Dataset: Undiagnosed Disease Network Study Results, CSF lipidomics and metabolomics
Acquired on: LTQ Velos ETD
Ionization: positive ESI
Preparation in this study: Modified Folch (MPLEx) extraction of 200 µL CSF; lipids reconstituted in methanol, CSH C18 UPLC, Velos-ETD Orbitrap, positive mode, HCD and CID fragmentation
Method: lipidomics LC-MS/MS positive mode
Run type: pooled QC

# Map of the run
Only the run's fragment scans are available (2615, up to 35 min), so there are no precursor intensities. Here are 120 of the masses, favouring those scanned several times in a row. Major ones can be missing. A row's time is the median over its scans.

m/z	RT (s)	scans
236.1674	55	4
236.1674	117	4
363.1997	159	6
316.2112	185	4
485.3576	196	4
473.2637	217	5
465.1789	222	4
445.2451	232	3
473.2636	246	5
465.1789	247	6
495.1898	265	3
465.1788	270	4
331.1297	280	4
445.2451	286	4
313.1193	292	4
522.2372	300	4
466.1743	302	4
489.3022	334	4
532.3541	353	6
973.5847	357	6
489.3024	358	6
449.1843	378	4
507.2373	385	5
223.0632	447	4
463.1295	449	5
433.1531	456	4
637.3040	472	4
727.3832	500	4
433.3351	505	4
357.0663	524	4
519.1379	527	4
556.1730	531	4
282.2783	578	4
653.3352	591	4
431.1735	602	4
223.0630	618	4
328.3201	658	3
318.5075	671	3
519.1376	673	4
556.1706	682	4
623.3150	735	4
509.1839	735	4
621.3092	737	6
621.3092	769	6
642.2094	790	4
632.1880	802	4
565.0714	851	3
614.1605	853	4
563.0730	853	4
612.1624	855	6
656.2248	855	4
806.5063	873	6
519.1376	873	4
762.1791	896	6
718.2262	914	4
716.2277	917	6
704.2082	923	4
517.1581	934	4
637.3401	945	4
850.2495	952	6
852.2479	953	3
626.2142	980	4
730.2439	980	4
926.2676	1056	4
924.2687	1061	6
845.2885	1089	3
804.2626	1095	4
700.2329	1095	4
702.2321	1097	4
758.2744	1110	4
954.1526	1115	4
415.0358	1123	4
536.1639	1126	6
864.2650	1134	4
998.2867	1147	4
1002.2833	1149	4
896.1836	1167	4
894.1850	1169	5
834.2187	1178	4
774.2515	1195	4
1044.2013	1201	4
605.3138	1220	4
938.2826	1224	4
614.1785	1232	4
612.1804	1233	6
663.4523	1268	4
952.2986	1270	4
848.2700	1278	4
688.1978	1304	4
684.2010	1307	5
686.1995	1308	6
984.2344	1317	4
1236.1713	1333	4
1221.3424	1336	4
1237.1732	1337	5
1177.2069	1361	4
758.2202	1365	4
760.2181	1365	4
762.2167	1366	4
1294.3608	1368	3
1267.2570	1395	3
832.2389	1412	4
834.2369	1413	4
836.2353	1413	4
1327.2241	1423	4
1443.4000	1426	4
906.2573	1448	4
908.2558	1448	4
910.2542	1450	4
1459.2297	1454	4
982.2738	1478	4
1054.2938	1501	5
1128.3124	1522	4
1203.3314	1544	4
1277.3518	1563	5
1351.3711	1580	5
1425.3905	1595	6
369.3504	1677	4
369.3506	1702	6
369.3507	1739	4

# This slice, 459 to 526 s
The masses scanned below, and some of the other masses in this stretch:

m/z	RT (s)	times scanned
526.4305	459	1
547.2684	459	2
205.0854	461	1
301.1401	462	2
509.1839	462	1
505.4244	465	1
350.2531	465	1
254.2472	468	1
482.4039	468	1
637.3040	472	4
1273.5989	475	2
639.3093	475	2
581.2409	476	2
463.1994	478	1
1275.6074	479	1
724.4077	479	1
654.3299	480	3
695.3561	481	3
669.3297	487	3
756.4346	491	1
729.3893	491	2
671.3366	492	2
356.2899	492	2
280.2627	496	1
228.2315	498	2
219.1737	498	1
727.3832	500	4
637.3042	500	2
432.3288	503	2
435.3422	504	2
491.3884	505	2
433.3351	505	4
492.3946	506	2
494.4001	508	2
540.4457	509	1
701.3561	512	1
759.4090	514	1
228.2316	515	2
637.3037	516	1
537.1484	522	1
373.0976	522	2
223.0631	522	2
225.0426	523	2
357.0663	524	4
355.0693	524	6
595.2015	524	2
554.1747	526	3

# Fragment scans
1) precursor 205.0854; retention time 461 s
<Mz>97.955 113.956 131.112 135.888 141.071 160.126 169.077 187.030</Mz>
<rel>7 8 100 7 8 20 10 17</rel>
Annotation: Tentative composition C12H13O3+. A better scan would help confirm this.

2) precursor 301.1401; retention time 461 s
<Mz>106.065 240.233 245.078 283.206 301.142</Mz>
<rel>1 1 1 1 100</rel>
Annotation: The ion is C16H22NaO4+. Another ion of the same compound would help confirm this.

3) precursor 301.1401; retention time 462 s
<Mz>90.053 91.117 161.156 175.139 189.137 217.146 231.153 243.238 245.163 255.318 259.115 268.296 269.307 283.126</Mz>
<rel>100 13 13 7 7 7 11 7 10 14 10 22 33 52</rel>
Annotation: The ion is C16H22NaO4+. Another ion of the same compound would help confirm this.

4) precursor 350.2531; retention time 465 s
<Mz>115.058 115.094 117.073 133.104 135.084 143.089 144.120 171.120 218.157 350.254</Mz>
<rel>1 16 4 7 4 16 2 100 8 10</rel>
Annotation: Ranked ion formulas (unconfirmed): C21H36NOS+, score 0.53. Top candidate: [M+H]+ of C21H35NOS. Under C21H36NOS+: peaks explained: 218.157 C11H24NOS+, 171.120 C10H19S+, 143.089 C8H15S+, 133.104 C7H17S+, 117.073 C6H13S+.

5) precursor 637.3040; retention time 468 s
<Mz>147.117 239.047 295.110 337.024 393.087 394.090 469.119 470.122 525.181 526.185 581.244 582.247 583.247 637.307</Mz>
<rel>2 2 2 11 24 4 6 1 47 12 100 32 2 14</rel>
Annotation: Tentative composition C33H51O8P2+. (p = 0.58).
Peaks:
393.087 C15H23O8P2+
469.119 C21H27O8P2+
525.181 C25H35O8P2+
581.244 C29H43O8P2+ (C4H8 lost)
637.307 C33H51O8P2+ (precursor)

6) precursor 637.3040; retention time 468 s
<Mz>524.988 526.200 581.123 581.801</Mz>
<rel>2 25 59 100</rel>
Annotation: Tentative composition C33H51O8P2+. Another ion of the same compound would help confirm this. Some main peaks are unassigned, so the spectrum may be mixed.

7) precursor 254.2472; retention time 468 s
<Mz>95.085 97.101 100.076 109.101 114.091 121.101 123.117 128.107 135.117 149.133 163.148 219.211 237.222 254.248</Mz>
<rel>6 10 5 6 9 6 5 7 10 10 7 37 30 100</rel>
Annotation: Likely formula C16H31NO ([M+H]+, ion C16H32NO+). (p = 0.91). Class: Fatty Acyls.
Peaks:
95.085 C7H11+
97.101 C7H13+
100.076 C5H10NO+
109.101 C8H13+
114.091 C6H12NO+
121.101 C9H13+
123.117 C9H15+
128.107 C7H14NO+
135.117 C10H15+
219.211 C16H27+ (H2O + NH3 lost)
237.222 C16H29O+ (NH3 lost)
254.248 C16H32NO+ (precursor)

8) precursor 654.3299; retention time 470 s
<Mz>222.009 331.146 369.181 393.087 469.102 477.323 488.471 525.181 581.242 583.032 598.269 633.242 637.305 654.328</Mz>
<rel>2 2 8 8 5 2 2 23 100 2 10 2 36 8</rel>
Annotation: Tentative composition C33H54NO8P2+. (p = 0.58).
Ranked candidates for C33H50O8P2 [M+NH4]+:
CC(C)(C)c1ccc(OP2(=O)OCC3(CO2)COP(=O)(Oc2ccc(C(C)(C)C)cc2C(C)(C)C)OC3)c(C(C)(C)C)c1, p=33%
none of these, p=67%
Peaks:
369.181 C19H30O5P+
393.087 C15H23O8P2+
525.181 C25H35O8P2+
581.242 C29H43O8P2+ (C4H11N lost)
598.269 C29H46NO8P2+ (C4H8 lost)
637.305 C33H51O8P2+ (NH3 lost)
654.328 C33H54NO8P2+ (precursor)

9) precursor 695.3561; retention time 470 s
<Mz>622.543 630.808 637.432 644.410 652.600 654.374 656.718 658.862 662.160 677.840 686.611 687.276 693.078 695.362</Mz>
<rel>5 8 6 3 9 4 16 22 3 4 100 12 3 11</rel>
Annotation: Tentative composition C35H57N2O8P2+. Another ion of the same compound would help confirm this. Some main peaks are unassigned, so the spectrum may be mixed.

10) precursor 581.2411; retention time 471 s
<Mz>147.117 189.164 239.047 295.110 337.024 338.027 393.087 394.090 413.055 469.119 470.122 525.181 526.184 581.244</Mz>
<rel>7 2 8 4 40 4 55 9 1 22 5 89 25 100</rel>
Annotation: Precursor loses C4H8 to 525.181. By mass alone: 147.117 C11H15+.

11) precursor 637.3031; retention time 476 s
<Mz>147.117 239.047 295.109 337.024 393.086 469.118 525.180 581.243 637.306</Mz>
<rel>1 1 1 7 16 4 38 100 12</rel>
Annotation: Tentative composition C33H51O8P2+. Another ion of the same compound would help confirm this. (p = 0.59).
Peaks:
393.086 C15H23O8P2+
469.118 C21H27O8P2+
525.180 C25H35O8P2+
581.243 C29H43O8P2+ (C4H8 lost)
637.306 C33H51O8P2+ (precursor)

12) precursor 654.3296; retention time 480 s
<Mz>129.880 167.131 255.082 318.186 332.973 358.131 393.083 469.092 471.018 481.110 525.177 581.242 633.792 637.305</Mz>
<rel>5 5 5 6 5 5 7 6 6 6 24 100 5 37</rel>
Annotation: Tentative composition C33H54NO8P2+. (p = 0.58).
Ranked candidates for C33H50O8P2 [M+NH4]+:
CC(C)(C)c1ccc(OP2(=O)OCC3(CO2)COP(=O)(Oc2ccc(C(C)(C)C)cc2C(C)(C)C)OC3)c(C(C)(C)C)c1, p=33%
none of these, p=67%
Peaks:
255.082 C19H11O+
393.083 C15H23O8P2+
525.177 C25H35O8P2+
581.242 C29H43O8P2+ (C4H11N lost)
637.305 C33H51O8P2+ (NH3 lost)

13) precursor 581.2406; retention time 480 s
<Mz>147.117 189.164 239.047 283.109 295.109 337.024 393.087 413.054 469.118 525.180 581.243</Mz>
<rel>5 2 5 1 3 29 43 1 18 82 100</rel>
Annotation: Precursor loses C4H8 to 525.180. Ranked ion formulas (unconfirmed): C23H42NaO15+, score 0.10.

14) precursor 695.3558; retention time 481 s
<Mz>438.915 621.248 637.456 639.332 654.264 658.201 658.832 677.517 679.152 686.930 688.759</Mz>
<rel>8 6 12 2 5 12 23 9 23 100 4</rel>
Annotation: Tentative composition C35H57N2O8P2+. Another ion of the same compound would help confirm this. Some main peaks are unassigned, so the spectrum may be mixed.

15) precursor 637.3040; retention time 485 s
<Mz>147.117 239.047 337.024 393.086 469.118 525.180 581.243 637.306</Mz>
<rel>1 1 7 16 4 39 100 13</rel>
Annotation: Tentative composition C33H51O8P2+. Another ion of the same compound would help confirm this. (p = 0.60).
Peaks:
393.086 C15H23O8P2+
469.118 C21H27O8P2+
525.180 C25H35O8P2+
581.243 C29H43O8P2+ (C4H8 lost)
637.306 C33H51O8P2+ (precursor)

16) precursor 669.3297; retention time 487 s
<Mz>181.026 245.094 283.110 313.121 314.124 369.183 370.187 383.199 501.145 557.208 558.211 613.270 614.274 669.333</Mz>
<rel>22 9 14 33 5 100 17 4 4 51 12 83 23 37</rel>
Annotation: Precursor loses C4H8 to 613.270. Ranked ion formulas (unconfirmed): C41H46N2NaO5+, score 0.18.

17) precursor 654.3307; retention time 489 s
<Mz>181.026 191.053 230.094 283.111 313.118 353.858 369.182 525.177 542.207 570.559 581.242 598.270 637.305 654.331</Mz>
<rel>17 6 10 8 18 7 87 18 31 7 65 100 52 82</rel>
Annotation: Tentative composition C33H54NO8P2+. A better scan would help confirm this. (p = 0.75).
Peaks:
181.026 C5H10O5P+
230.094 C10H17NO3P+
313.118 C15H22O5P+
369.182 C19H30O5P+
525.177 C25H35O8P2+
542.207 C25H38NO8P2+
581.242 C29H43O8P2+ (C4H11N lost)
598.270 C29H46NO8P2+ (C4H8 lost)
637.305 C33H51O8P2+ (NH3 lost)
654.331 C33H54NO8P2+ (precursor)

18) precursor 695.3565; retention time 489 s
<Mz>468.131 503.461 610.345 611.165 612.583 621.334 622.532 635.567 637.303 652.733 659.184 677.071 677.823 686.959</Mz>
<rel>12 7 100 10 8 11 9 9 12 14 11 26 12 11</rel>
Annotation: Tentative composition C35H57N2O8P2+. Another ion of the same compound would help confirm this. (p = 0.59).
Peaks:
468.131 C21H28NO7P2+
637.303 C33H51O8P2+ (C2H6N2 lost)

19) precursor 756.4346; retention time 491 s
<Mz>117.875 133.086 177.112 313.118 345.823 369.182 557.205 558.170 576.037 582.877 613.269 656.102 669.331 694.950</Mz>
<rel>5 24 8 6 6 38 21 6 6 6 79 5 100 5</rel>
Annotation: Ranked ion formulas (unconfirmed): C35H66NO16+, score 0.15.

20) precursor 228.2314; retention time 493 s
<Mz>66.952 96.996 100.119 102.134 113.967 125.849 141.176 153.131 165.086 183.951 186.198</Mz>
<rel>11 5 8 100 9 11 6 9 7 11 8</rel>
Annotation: Tentative composition C14H30NO+. A better scan would help confirm this.

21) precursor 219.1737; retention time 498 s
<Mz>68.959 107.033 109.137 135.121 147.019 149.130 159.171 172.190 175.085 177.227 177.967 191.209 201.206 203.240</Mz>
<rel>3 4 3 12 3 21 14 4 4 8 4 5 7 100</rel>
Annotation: Tentative composition C15H23O+. A better scan would help confirm this. Some main peaks are unassigned, so the spectrum may be mixed.

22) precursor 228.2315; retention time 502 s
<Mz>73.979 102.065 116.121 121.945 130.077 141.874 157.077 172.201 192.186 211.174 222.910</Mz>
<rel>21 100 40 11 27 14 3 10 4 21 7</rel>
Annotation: Tentative composition C14H30NO+. A better scan would help confirm this. Some main peaks are unassigned, so the spectrum may be mixed.

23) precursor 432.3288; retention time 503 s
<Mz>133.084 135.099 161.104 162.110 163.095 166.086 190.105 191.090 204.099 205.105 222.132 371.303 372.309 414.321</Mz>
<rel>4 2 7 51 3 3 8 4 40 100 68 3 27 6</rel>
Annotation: Precursor loses C2H4O2 to 372.309.

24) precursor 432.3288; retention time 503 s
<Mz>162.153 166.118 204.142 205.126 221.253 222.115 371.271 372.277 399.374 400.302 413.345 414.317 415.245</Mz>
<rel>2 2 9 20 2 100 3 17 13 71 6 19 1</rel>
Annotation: Precursor loses H2O to 414.317, CH4O to 400.302.

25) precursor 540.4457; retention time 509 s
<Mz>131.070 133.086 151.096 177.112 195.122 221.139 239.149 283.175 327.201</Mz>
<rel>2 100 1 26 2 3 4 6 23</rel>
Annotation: [M+NH4]+ of C28H58O8; a weak lead is CCCCCCCCCCCCCCOCCOCCOCCOCCOCCOCCOCCO or something close to it. (p = 0.51). Class: Organooxygen compounds.
Peaks:
239.149 C10H23O6+
283.175 C12H27O7+
327.201 C14H31O8+

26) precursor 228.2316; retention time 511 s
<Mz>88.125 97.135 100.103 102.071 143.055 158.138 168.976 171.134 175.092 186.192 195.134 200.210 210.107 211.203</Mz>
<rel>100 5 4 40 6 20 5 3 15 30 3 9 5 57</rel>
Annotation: Tentative composition C14H30NO+. A better scan would help confirm this.

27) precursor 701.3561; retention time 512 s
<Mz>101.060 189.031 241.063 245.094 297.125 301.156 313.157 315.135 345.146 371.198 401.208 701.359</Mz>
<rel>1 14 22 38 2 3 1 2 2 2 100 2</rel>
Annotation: Tentative composition C35H59O10P2+. (p = 0.75).
Peaks:
189.031 C7H10O4P+
241.063 C11H14O4P+
245.094 C11H18O4P+
401.208 C20H34O6P+
701.359 C35H59O10P2+ (precursor)

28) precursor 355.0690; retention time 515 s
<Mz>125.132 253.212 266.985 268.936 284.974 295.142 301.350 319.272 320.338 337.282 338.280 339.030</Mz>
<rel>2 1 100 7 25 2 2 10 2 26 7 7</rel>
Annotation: Reads as inorganic or metal-containing ion. (p = 0.80)

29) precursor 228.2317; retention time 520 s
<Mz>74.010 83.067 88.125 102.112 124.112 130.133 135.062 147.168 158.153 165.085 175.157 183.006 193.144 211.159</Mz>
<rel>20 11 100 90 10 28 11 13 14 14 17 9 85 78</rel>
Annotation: Tentative composition C14H30NO+. A better scan would help confirm this.

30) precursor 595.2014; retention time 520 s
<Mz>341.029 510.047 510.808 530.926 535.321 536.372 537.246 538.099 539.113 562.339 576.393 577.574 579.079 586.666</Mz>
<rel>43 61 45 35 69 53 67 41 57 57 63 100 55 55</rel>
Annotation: No confident match or formula.

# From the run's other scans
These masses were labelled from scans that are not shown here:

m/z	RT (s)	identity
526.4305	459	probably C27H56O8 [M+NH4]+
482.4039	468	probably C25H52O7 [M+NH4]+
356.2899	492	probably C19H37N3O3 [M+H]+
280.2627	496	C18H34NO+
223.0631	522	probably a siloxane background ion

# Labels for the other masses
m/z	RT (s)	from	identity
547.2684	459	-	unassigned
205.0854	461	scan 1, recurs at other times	tentatively C12H13O3+ (perhaps background, or a peak's tail)
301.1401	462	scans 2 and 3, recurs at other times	probably C16H22NaO4+ (perhaps background, or a peak's tail)
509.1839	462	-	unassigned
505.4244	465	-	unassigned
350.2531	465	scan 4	unassigned
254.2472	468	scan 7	probably C16H31NO [M+H]+
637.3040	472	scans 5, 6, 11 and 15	tentatively C33H51O8P2+
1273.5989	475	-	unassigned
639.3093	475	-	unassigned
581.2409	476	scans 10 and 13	unassigned
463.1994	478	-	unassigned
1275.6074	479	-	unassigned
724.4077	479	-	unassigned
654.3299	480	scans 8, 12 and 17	tentatively C33H54NO8P2+
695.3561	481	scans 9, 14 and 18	tentatively C35H57N2O8P2+ (the spectrum may be mixed)
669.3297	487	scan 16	unassigned
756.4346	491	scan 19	unassigned
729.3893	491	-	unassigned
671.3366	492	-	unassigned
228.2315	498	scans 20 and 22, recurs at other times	tentatively C14H30NO+ (perhaps background, or a peak's tail)
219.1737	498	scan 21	tentatively C15H23O+ (the spectrum may be mixed)
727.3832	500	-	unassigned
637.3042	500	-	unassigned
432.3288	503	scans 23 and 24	unassigned
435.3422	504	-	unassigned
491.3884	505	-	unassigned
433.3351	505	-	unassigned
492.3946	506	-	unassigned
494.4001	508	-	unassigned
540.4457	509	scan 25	tentatively CCCCCCCCCCCCCCOCCOCCOCCOCCOCCOCCOCCO or an isomer, C28H58O8 [M+NH4]+, usually a lab contaminant
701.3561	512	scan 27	tentatively C35H59O10P2+
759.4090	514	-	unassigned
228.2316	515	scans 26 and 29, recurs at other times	tentatively C14H30NO+ (perhaps background, or a peak's tail)
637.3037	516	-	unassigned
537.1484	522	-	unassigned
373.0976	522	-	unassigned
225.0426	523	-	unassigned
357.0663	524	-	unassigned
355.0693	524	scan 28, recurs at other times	probably an inorganic or metal-containing ion (perhaps background, or a peak's tail)
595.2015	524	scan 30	unassigned
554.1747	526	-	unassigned